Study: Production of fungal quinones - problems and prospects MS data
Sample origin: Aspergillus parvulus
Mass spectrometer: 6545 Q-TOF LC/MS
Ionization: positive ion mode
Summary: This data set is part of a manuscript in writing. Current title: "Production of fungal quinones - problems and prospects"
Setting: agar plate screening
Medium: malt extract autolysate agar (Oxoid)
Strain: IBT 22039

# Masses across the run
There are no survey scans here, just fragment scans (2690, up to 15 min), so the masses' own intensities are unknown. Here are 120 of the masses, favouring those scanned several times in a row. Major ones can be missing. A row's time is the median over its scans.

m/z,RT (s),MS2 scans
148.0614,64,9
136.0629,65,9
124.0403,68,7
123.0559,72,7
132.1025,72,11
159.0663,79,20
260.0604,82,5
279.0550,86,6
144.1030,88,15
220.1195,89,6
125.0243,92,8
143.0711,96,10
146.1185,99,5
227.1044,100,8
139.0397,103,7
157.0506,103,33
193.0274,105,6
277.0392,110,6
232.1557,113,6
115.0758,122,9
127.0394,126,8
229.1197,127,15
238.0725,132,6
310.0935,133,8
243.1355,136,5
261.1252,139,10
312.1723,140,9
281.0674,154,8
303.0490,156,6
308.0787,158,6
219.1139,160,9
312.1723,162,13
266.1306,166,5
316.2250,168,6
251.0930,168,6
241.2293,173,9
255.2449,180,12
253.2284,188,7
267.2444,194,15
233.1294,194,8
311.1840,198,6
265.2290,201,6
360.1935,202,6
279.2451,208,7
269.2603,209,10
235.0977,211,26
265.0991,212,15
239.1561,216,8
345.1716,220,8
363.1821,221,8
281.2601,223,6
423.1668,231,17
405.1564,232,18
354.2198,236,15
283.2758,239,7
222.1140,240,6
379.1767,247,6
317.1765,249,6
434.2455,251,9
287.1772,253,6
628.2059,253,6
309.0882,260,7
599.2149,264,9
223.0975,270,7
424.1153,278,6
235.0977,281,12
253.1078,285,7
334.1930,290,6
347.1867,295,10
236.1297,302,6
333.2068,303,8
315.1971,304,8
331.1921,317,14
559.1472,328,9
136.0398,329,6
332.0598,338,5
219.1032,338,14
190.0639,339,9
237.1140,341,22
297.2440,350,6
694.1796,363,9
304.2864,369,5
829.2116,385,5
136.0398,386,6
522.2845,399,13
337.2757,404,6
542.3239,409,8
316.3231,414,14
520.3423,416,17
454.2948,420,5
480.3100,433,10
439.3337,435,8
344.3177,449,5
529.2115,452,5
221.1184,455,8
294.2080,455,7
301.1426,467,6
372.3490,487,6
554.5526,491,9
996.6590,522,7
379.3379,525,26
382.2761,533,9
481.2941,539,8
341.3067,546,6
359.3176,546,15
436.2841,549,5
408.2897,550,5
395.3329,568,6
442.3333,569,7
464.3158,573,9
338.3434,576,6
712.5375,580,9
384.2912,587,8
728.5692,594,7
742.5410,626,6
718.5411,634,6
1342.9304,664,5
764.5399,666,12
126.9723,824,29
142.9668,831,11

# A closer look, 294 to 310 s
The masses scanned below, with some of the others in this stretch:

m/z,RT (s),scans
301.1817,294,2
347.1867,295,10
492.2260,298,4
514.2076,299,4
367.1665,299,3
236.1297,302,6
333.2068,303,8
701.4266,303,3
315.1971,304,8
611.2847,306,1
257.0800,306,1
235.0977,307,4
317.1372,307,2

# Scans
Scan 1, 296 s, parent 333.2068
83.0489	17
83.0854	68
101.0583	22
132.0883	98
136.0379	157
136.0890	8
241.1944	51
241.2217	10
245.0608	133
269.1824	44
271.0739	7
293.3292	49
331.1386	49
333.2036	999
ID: The ion is C20H29O4+. This scan alone may not settle the call.

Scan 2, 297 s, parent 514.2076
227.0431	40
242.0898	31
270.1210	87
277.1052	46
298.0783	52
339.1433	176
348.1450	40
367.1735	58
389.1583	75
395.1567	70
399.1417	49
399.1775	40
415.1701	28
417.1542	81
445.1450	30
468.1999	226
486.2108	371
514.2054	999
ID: C26H29N5NaO5+; most likely C26H29N5O5 as [M+Na]+. No structure assigned. Class: Carboxylic acids and derivatives. This ion alone may not settle the call.
Annotated peaks: 227.0431 C12H7N2O3+; 415.1701 C22H24N4NaO3+ (loss of C4H5NO2); 417.1542 C23H21N4O4+ (loss of C3H8NNaO); 468.1999 C25H27N5NaO3+ (loss of CH2O2); 486.2108 C25H29N5NaO4+ (loss of CO); 514.2054 C26H29N5NaO5+ (precursor)

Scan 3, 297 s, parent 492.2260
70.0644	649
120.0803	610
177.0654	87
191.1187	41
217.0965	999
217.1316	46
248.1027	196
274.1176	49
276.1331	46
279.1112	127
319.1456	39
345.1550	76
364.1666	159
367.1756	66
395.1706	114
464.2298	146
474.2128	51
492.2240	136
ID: Elutes with scan 2, and together they fit one molecule, C26H29N5O5, as [M+Na]+ there and [M+H]+ here. The ion is then C26H30N5O5+.
Annotated peaks: 70.0644 C4H8N+; 120.0803 C8H10N+; 177.0654 C9H9N2O2+; 217.0965 C12H13N2O2+; 217.1316 C13H17N2O+; 274.1176 C14H16N3O3+; 276.1331 C14H18N3O3+; 279.1112 C17H15N2O2+; 474.2128 C26H28N5O4+ (loss of H2O); 492.2240 C26H30N5O5+ (precursor)
Structure candidates for C26H29N5O5 [M+H]+, most likely first: CC1NC(=O)CNC(=O)c2ccccc2NC(=O)C2CCCN2C(=O)C(Cc2ccccc2)NC1=O (in silico): 16%; not listed: 84%

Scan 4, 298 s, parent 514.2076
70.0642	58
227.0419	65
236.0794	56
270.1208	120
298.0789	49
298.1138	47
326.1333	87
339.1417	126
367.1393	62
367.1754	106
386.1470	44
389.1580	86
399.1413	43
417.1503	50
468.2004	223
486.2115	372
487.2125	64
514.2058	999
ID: C26H29N5NaO5+; most likely C26H29N5O5 as [M+Na]+. No structure assigned. Class: Carboxylic acids and derivatives. This ion alone may not settle the call.
Annotated peaks: 70.0642 C4H8N+; 227.0419 C10H8N2NaO3+; 326.1333 C17H21NNaO4+ (loss of C9H8N4O); 468.2004 C25H27N5NaO3+ (loss of CH2O2); 514.2058 C26H29N5NaO5+ (precursor)

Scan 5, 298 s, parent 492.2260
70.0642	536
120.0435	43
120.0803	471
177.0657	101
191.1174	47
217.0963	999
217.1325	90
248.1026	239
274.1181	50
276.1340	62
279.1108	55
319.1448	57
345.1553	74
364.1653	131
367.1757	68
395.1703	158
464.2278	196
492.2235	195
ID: Elutes with scan 2, and together they fit one molecule, C26H29N5O5, as [M+Na]+ there and [M+H]+ here. That would make the ion C26H30N5O5+.
Annotated peaks: 70.0642 C4H8N+; 120.0435 C7H6NO+; 120.0803 C8H10N+; 177.0657 C9H9N2O2+; 191.1174 C11H15N2O+; 217.0963 C12H13N2O2+; 217.1325 C13H17N2O+; 279.1108 C17H15N2O2+; 464.2278 C25H30N5O4+ (loss of CO); 492.2235 C26H30N5O5+ (precursor)
Structure candidates for C26H29N5O5 [M+H]+, most likely first: CC1NC(=O)CNC(=O)c2ccccc2NC(=O)C2CCCN2C(=O)C(Cc2ccccc2)NC1=O (in silico): 16%; not listed: 84%

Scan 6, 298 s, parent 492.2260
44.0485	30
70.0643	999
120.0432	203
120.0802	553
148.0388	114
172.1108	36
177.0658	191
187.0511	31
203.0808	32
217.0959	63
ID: Comes out with scan 2, and the two masses fit one molecule, C26H29N5O5, as [M+Na]+ there and [M+H]+ here. That would make the ion C26H30N5O5+.
Annotated peaks: 70.0643 C4H8N+; 120.0432 C7H6NO+; 120.0802 C8H10N+; 148.0388 C8H6NO2+; 177.0658 C9H9N2O2+; 217.0959 C12H13N2O2+

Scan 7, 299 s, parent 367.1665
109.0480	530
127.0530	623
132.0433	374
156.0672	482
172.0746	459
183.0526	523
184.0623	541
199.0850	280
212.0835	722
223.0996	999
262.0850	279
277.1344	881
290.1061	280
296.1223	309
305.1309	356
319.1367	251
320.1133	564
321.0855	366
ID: Small ions: 127.0530 C10H7+, 109.0480 C3H9O4+.

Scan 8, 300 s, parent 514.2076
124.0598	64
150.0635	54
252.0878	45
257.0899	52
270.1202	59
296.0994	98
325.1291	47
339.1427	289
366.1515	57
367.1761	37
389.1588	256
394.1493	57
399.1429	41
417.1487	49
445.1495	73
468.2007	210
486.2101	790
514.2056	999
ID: C26H29N5NaO5+; most likely C26H29N5O5 as [M+Na]+. No structure assigned. This ion alone may not settle the call.
Annotated peaks: 124.0598 C3H10NO4+; 150.0635 C5H9N3NaO+; 257.0899 C14H13N2O3+; 399.1429 C23H19N4O3+; 417.1487 C21H22N4NaO4+ (loss of C5H7NO); 445.1495 C24H21N4O5+; 486.2101 C25H29N5NaO4+ (loss of CO); 514.2056 C26H29N5NaO5+ (precursor)

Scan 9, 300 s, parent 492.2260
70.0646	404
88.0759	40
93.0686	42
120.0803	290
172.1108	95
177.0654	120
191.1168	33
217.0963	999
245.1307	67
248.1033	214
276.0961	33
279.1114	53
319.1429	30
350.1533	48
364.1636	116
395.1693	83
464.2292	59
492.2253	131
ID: Appears at about the same time as scan 2, and together they fit one molecule, C26H29N5O5, as [M+Na]+ there and [M+H]+ here. The ion is then C26H30N5O5+.
Annotated peaks: 70.0646 C4H8N+; 93.0686 C7H9+; 120.0803 C8H10N+; 172.1108 C12H14N+; 177.0654 C9H9N2O2+; 217.0963 C12H13N2O2+; 245.1307 C19H17+; 279.1114 C17H15N2O2+; 364.1636 C21H22N3O3+ (loss of C5H8N2O2); 395.1693 C21H23N4O4+ (loss of C5H7NO); 464.2292 C25H30N5O4+ (loss of CO); 492.2253 C26H30N5O5+ (precursor)
Structure candidates for C26H29N5O5 [M+H]+, most likely first: CC1NC(=O)CNC(=O)c2ccccc2NC(=O)C2CCCN2C(=O)C(Cc2ccccc2)NC1=O (in silico): 16%; not listed: 84%

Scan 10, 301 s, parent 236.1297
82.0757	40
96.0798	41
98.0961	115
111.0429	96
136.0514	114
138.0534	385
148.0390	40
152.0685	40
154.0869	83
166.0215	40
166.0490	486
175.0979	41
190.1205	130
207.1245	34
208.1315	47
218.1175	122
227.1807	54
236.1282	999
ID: C13H18NO3+; most likely C13H17NO3 as [M+H]+. No structure assigned.
Annotated peaks: 96.0798 C6H10N+ (loss of C7H8O3); 98.0961 C6H12N+ (loss of C7H6O3); 111.0429 C6H7O2+ (loss of C7H11NO); 136.0514 C8H8O2+•; 138.0534 C7H8NO2+ (loss of C6H10O); 148.0390 C8H6NO2+ (loss of C5H12O); 166.0490 C8H8NO3+ (loss of C5H10); 190.1205 C12H16NO+ (loss of CH2O2); 208.1315 C12H18NO2+ (loss of CO); 218.1175 C13H16NO2+ (loss of H2O); 236.1282 C13H18NO3+ (precursor)

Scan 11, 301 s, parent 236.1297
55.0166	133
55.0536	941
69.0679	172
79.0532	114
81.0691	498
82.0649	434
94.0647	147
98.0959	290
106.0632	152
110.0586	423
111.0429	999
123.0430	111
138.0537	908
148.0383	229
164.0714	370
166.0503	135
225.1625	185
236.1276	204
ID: C13H18NO3+; most likely C13H17NO3 as [M+H]+. No structure assigned.
Annotated peaks: 55.0166 C3H3O+ (loss of C10H15NO2); 55.0536 C4H7+ (loss of C9H11NO3); 79.0532 C6H7+ (loss of C7H11NO3); 81.0691 C6H9+ (loss of C7H9NO3); 82.0649 C5H8N+ (loss of C8H10O3); 94.0647 C6H8N+ (loss of C7H10O3); 98.0959 C6H12N+ (loss of C7H6O3); 110.0586 C6H8NO+ (loss of C7H10O2); 111.0429 C6H7O2+ (loss of C7H11NO); 123.0430 C7H7O2+ (loss of C6H11NO); 138.0537 C7H8NO2+ (loss of C6H10O); 148.0383 C8H6NO2+ (loss of C5H12O); 236.1276 C13H18NO3+ (precursor)

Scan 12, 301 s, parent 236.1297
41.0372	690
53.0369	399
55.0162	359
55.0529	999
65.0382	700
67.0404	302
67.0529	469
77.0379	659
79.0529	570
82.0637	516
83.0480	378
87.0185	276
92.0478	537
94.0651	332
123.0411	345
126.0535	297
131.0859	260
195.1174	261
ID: C13H18NO3+; most likely C13H17NO3 as [M+H]+. No structure assigned.
Annotated peaks: 55.0529 C4H7+ (loss of C9H11NO3); 65.0382 C5H5+ (loss of C8H13NO3); 67.0529 C5H7+ (loss of C8H11NO3); 77.0379 C6H5+ (loss of C7H13NO3); 79.0529 C6H7+ (loss of C7H11NO3); 82.0637 C5H8N+ (loss of C8H10O3); 83.0480 C5H7O+ (loss of C8H11NO2); 94.0651 C6H8N+ (loss of C7H10O3); 126.0535 C6H8NO2+ (loss of C7H10O)

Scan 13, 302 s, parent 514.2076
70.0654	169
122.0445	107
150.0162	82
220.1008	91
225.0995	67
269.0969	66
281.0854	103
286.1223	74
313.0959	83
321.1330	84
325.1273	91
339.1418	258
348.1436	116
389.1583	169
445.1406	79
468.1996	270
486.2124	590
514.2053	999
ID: C26H29N5NaO5+; most likely C26H29N5O5 as [M+Na]+. No structure assigned. This ion alone may not settle the call.
Annotated peaks: 70.0654 C4H8N+; 286.1223 C20H16NO+; 468.1996 C25H27N5NaO3+ (loss of CH2O2); 514.2053 C26H29N5NaO5+ (precursor)

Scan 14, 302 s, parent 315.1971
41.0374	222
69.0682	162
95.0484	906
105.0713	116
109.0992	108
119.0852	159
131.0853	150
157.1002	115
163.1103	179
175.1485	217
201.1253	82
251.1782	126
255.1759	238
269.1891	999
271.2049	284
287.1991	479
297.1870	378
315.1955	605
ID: The ion is C20H27O3+.
Annotated peaks: 41.0374 C3H5+; 95.0484 C6H7O+; 119.0852 C9H11+ (loss of C11H16O3); 131.0853 C10H11+ (loss of C10H16O3); 157.1002 C12H13+ (loss of C8H14O3); 163.1103 C11H15O+ (loss of C9H12O2); 201.1253 C14H17O+ (loss of C6H10O2); 251.1782 C19H23+ (loss of CH2O2 + H2O); 269.1891 C19H25O+ (loss of CH2O2); 271.2049 C19H27O+ (loss of CO2); 287.1991 C19H27O2+ (loss of CO); 315.1955 C20H27O3+ (precursor)

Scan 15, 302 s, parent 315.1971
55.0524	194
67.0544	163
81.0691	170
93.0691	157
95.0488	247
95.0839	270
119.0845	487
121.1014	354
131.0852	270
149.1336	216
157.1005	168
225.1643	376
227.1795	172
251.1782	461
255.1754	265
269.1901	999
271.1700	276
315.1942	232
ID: C20H27O3+; most likely C20H26O3 as [M+H]+. No structure assigned.
Annotated peaks: 67.0544 C5H7+; 81.0691 C6H9+; 93.0691 C7H9+; 95.0488 C6H7O+; 95.0839 C7H11+; 119.0845 C9H11+ (loss of C11H16O3); 121.1014 C9H13+ (loss of C11H14O3); 131.0852 C10H11+ (loss of C10H16O3); 157.1005 C12H13+ (loss of C8H14O3); 251.1782 C19H23+ (loss of CH2O2 + H2O); 315.1942 C20H27O3+ (precursor)
Structure candidates, most likely first: 7beta,18-Dihydroxykaurenolide, C=C1CC23CC1CCC2C1(C)CCCC2(CO)C(=O)OC(C21)C3O as [M+H-H2O]+: 7%; Momilactone A, C=CC1(C)CCC2C(=CC3OC(=O)C4(C)C(=O)CCC2(C)C34)C1 as [M+H]+: 4%; not listed: 89%

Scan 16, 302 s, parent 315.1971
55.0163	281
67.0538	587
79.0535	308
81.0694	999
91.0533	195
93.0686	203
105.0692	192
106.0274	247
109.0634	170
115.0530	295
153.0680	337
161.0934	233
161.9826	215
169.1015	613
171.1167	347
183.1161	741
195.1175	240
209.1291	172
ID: C20H27O3+; most likely C20H26O3 as [M+H]+. No structure assigned.
Annotated peaks: 67.0538 C5H7+; 79.0535 C6H7+; 81.0694 C6H9+; 91.0533 C7H7+; 93.0686 C7H9+; 105.0692 C8H9+; 109.0634 C7H9O+; 115.0530 C9H7+; 153.0680 C12H9+ (loss of C8H18O3); 171.1167 C13H15+ (loss of C7H12O3); 183.1161 C14H15+ (loss of C6H12O3)
Structure candidates for C20H26O3 [M+H]+, most likely first: CC12CCC(=O)C=C1C=CC1C2CCC2(C)C(OC=O)CCC12: 33%; CC(=O)OC1CCC2C3C=CC4=CC(=O)CCC4C3CCC12C: 11%; CC12CC=C3C4=C(CCC3C1CCC2=O)CC1(CC4)OCCO1: 10%; CC(=O)OCC12CCC3C4CCC=CC4=CCC3C1CCC2=O: 5%; not listed: 41%

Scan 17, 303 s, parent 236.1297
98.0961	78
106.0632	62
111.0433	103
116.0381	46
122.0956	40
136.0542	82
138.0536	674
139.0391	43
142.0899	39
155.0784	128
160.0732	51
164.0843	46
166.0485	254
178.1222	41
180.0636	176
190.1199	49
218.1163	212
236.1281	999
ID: C13H18NO3+; most likely C13H17NO3 as [M+H]+. No structure assigned.
Annotated peaks: 98.0961 C6H12N+ (loss of C7H6O3); 111.0433 C6H7O2+ (loss of C7H11NO); 122.0956 C8H12N+ (loss of C5H6O3); 138.0536 C7H8NO2+ (loss of C6H10O); 139.0391 C7H7O3+ (loss of C6H11N); 166.0485 C8H8NO3+ (loss of C5H10); 178.1222 C11H16NO+ (loss of C2H2O2); 180.0636 C9H10NO3+ (loss of C4H8); 218.1163 C13H16NO2+ (loss of H2O); 236.1281 C13H18NO3+ (precursor)

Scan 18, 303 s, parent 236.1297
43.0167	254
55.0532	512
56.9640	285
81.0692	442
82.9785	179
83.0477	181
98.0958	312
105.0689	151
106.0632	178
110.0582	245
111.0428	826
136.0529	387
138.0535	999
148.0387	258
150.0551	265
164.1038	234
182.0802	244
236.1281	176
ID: C13H18NO3+; most likely C13H17NO3 as [M+H]+. No structure assigned.
Annotated peaks: 43.0167 C2H3O+ (loss of C11H15NO2); 55.0532 C4H7+ (loss of C9H11NO3); 81.0692 C6H9+ (loss of C7H9NO3); 83.0477 C5H7O+ (loss of C8H11NO2); 98.0958 C6H12N+ (loss of C7H6O3); 105.0689 C8H9+ (loss of C5H9NO3); 111.0428 C6H7O2+ (loss of C7H11NO); 138.0535 C7H8NO2+ (loss of C6H10O); 148.0387 C8H6NO2+ (loss of C5H12O); 182.0802 C9H12NO3+ (loss of C4H6); 236.1281 C13H18NO3+ (precursor)

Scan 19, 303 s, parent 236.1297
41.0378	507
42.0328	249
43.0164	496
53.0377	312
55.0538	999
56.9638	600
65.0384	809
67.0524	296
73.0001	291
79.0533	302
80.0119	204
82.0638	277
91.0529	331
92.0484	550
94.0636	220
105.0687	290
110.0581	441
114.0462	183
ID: C13H18NO3+; most likely C13H17NO3 as [M+H]+. No structure assigned.
Annotated peaks: 41.0378 C3H5+ (loss of C10H13NO3); 42.0328 C2H4N+ (loss of C11H14O3); 53.0377 C4H5+ (loss of C9H13NO3); 55.0538 C4H7+ (loss of C9H11NO3); 65.0384 C5H5+ (loss of C8H13NO3); 79.0533 C6H7+ (loss of C7H11NO3); 80.0119 C4H2NO+ (loss of C9H16O2); 82.0638 C5H8N+ (loss of C8H10O3); 91.0529 C7H7+ (loss of C6H11NO3); 92.0484 C6H6N+ (loss of C7H12O3); 94.0636 C6H8N+ (loss of C7H10O3); 105.0687 C8H9+ (loss of C5H9NO3); 114.0462 C9H6+•

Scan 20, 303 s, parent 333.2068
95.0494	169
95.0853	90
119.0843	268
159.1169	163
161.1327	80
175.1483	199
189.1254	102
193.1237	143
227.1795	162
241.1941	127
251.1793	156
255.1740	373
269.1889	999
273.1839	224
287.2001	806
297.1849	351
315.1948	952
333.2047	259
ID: The ion is C20H29O4+.
Annotated peaks: 95.0494 C6H7O+; 95.0853 C7H11+; 119.0843 C9H11+; 189.1254 C13H17O+ (loss of C7H12O3); 241.1941 C18H25+ (loss of C2H4O4); 251.1793 C19H23+; 255.1740 C18H23O+ (loss of C2H6O3); 269.1889 C19H25O+ (loss of CH2O2 + H2O); 273.1839 C18H25O2+ (loss of C2H4O2); 287.2001 C19H27O2+ (loss of CH2O2); 297.1849 C20H25O2+ (loss of 2 H2O); 315.1948 C20H27O3+ (loss of H2O); 333.2047 C20H29O4+ (precursor)

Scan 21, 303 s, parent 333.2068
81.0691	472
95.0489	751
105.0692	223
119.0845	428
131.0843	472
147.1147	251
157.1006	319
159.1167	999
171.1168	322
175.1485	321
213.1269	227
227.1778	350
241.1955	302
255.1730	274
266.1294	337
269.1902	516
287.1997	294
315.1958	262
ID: C20H29O4+; most likely C20H28O4 as [M+H]+. No structure assigned.
Annotated peaks: 81.0691 C6H9+; 95.0489 C6H7O+; 105.0692 C8H9+; 119.0845 C9H11+; 131.0843 C10H11+; 157.1006 C12H13+ (loss of C8H16O4); 159.1167 C12H15+ (loss of C8H14O4); 171.1168 C13H15+ (loss of C7H14O4); 213.1269 C15H17O+ (loss of C5H12O3); 227.1778 C17H23+ (loss of C3H6O4); 255.1730 C18H23O+ (loss of C2H6O3); 287.1997 C19H27O2+ (loss of CH2O2)

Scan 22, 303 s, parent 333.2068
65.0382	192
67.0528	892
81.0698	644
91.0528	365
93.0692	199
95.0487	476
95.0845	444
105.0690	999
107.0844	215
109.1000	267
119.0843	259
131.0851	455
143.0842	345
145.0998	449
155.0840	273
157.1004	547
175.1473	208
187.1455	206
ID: C20H29O4+; most likely C20H28O4 as [M+H]+. No structure assigned.
Annotated peaks: 65.0382 C5H5+; 67.0528 C5H7+; 81.0698 C6H9+; 91.0528 C7H7+; 93.0692 C7H9+; 95.0487 C6H7O+; 95.0845 C7H11+; 105.0690 C8H9+; 107.0844 C8H11+; 109.1000 C8H13+; 119.0843 C9H11+; 131.0851 C10H11+; 143.0842 C11H11+ (loss of C9H18O4); 145.0998 C11H13+ (loss of C9H16O4); 155.0840 C12H11+ (loss of C8H18O4); 157.1004 C12H13+ (loss of C8H16O4); 175.1473 C13H19+ (loss of C7H10O4)
Structure candidates for C20H28O4 [M+H]+, most likely first: Marrubiin, CC1CC2OC(=O)C3(C)CCCC(C)(C23)C1(O)CCc1ccoc1: 46%; not listed: 54%

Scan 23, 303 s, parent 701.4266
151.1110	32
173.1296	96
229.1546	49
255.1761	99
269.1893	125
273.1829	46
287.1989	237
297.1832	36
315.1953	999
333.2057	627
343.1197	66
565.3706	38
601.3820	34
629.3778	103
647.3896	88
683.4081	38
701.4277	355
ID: Tentative composition C40H61O10+.
Annotated peaks: 269.1893 C19H25O+; 273.1829 C18H25O2+; 287.1989 C19H27O2+; 315.1953 C20H27O3+; 333.2057 C20H29O4+; 629.3778 C40H53O6+; 647.3896 C40H55O7+ (loss of 3 H2O); 701.4277 C40H61O10+ (precursor)

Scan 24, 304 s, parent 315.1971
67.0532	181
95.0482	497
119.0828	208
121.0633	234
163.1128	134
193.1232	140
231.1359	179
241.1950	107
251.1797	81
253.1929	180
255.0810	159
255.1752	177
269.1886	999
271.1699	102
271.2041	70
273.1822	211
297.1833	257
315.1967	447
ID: The ion is C20H27O3+.
Annotated peaks: 67.0532 C5H7+; 95.0482 C6H7O+; 121.0633 C8H9O+ (loss of C12H18O2); 231.1359 C15H19O2+ (loss of C5H8O); 241.1950 C18H25+ (loss of C2H2O3); 253.1929 C19H25+ (loss of CH2O3); 269.1886 C19H25O+ (loss of CH2O2); 271.2041 C19H27O+ (loss of CO2); 273.1822 C18H25O2+ (loss of C2H2O); 297.1833 C20H25O2+ (loss of H2O); 315.1967 C20H27O3+ (precursor)

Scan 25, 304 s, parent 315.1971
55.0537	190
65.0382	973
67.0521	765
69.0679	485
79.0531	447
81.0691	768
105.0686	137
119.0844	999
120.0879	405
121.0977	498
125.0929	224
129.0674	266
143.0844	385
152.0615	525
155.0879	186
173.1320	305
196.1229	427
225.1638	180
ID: C20H27O3+; most likely C20H26O3 as [M+H]+. No structure assigned.
Annotated peaks: 55.0537 C4H7+; 65.0382 C5H5+; 79.0531 C6H7+; 81.0691 C6H9+; 105.0686 C8H9+; 119.0844 C9H11+ (loss of C11H16O3); 143.0844 C11H11+ (loss of C9H16O3); 152.0615 C12H8+•; 173.1320 C13H17+ (loss of C7H10O3); 196.1229 C15H16+•; 225.1638 C17H21+ (loss of C3H6O3)
Structure candidates for C20H26O3 [M+H]+, most likely first: 4-Oxoretinoic acid, CC(C=CC1=C(C)C(=O)CCC1(C)C)=CC=CC(C)=CC(=O)O: 41%; not listed: 59%

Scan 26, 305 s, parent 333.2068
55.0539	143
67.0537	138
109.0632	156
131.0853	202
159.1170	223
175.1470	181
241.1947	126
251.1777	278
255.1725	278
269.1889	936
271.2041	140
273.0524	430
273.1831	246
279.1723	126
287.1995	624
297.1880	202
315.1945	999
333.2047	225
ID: The ion is C20H29O4+.
Annotated peaks: 55.0539 C4H7+; 67.0537 C5H7+; 109.0632 C7H9O+; 131.0853 C10H11+; 175.1470 C13H19+ (loss of C7H10O4); 241.1947 C18H25+ (loss of C2H4O4); 251.1777 C19H23+; 255.1725 C18H23O+ (loss of C2H6O3); 269.1889 C19H25O+ (loss of CH2O2 + H2O); 271.2041 C19H27O+ (loss of CH2O3); 273.1831 C18H25O2+ (loss of C2H4O2); 279.1723 C20H23O+ (loss of 3 H2O); 287.1995 C19H27O2+ (loss of CH2O2); 315.1945 C20H27O3+ (loss of H2O); 333.2047 C20H29O4+ (precursor)

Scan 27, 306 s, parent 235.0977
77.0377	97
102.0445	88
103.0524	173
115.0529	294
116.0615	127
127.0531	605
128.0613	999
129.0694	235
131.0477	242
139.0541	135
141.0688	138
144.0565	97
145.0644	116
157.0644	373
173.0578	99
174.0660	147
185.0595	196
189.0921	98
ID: C13H15O4+; most likely C13H14O4 as [M+H]+. No structure assigned.
Annotated peaks: 77.0377 C6H5+ (loss of C7H10O4); 115.0529 C9H7+ (loss of C4H8O4); 116.0615 C9H8+•; 127.0531 C10H7+ (loss of C3H8O4); 128.0613 C10H8+•; 129.0694 C10H9+ (loss of C3H6O4); 131.0477 C9H7O+ (loss of C4H8O3); 139.0541 C11H7+; 141.0688 C11H9+ (loss of C2H6O4); 145.0644 C10H9O+ (loss of C3H6O3); 157.0644 C11H9O+ (loss of C2H6O3); 173.0578 C11H9O2+ (loss of C2H6O2); 174.0660 C11H10O2+•; 185.0595 C12H9O2+

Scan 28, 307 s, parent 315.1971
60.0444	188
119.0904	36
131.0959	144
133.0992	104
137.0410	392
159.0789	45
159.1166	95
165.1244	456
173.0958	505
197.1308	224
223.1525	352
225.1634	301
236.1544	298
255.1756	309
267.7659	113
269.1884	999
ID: The ion is C20H27O3+.
Annotated peaks: 159.0789 C11H11O+ (loss of C9H16O2); 159.1166 C12H15+ (loss of C8H12O3); 173.0958 C12H13O+ (loss of C8H14O2); 197.1308 C15H17+ (loss of C5H10O3); 225.1634 C17H21+ (loss of C3H6O3); 236.1544 C18H20+•; 269.1884 C19H25O+ (loss of CH2O2)

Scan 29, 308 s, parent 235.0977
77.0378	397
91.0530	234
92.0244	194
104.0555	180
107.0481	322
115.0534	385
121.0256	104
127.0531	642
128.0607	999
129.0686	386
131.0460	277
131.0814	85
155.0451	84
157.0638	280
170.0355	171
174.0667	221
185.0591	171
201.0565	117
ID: The ion is C13H15O4+.
Annotated peaks: 77.0378 C6H5+ (loss of C7H10O4); 91.0530 C7H7+ (loss of C6H8O4); 92.0244 C6H4O+•; 107.0481 C7H7O+ (loss of C6H8O3); 115.0534 C9H7+ (loss of C4H8O4); 127.0531 C10H7+ (loss of C3H8O4); 128.0607 C10H8+•; 129.0686 C10H9+ (loss of C3H6O4); 157.0638 C11H9O+ (loss of C2H6O3); 170.0355 C11H6O2+•; 174.0667 C11H10O2+•; 185.0591 C12H9O2+

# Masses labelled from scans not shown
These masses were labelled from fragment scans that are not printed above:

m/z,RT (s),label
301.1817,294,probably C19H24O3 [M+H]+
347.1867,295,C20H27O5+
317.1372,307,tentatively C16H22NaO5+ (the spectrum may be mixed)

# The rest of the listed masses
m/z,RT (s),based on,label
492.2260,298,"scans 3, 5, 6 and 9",probably C26H29N5O5 [M+H]+
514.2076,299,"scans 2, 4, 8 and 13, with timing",probably [M+Na]+ of the molecule that gives 492.2260 (C26H29N5O5)
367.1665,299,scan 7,no label
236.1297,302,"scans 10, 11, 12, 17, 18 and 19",probably C13H17NO3 [M+H]+
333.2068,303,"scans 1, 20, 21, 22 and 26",probably C20H28O4 [M+H]+
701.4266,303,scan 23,tentatively C40H61O10+
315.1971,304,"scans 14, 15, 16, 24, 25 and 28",probably C20H26O3 [M+H]+
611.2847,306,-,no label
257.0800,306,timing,probably [M+Na]+ of the molecule that gives 235.0977 (C13H14O4)
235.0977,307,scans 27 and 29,probably C13H14O4 [M+H]+

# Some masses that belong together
- At 298 s, 2 masses probably come from one molecule, C26H29N5O5: 492.2260 [M+H]+ and 514.2076 [M+Na]+.
- At 307 s, 2 masses probably come from one molecule, C13H14O4: 235.0977 [M+H]+ and 257.0800 [M+Na]+.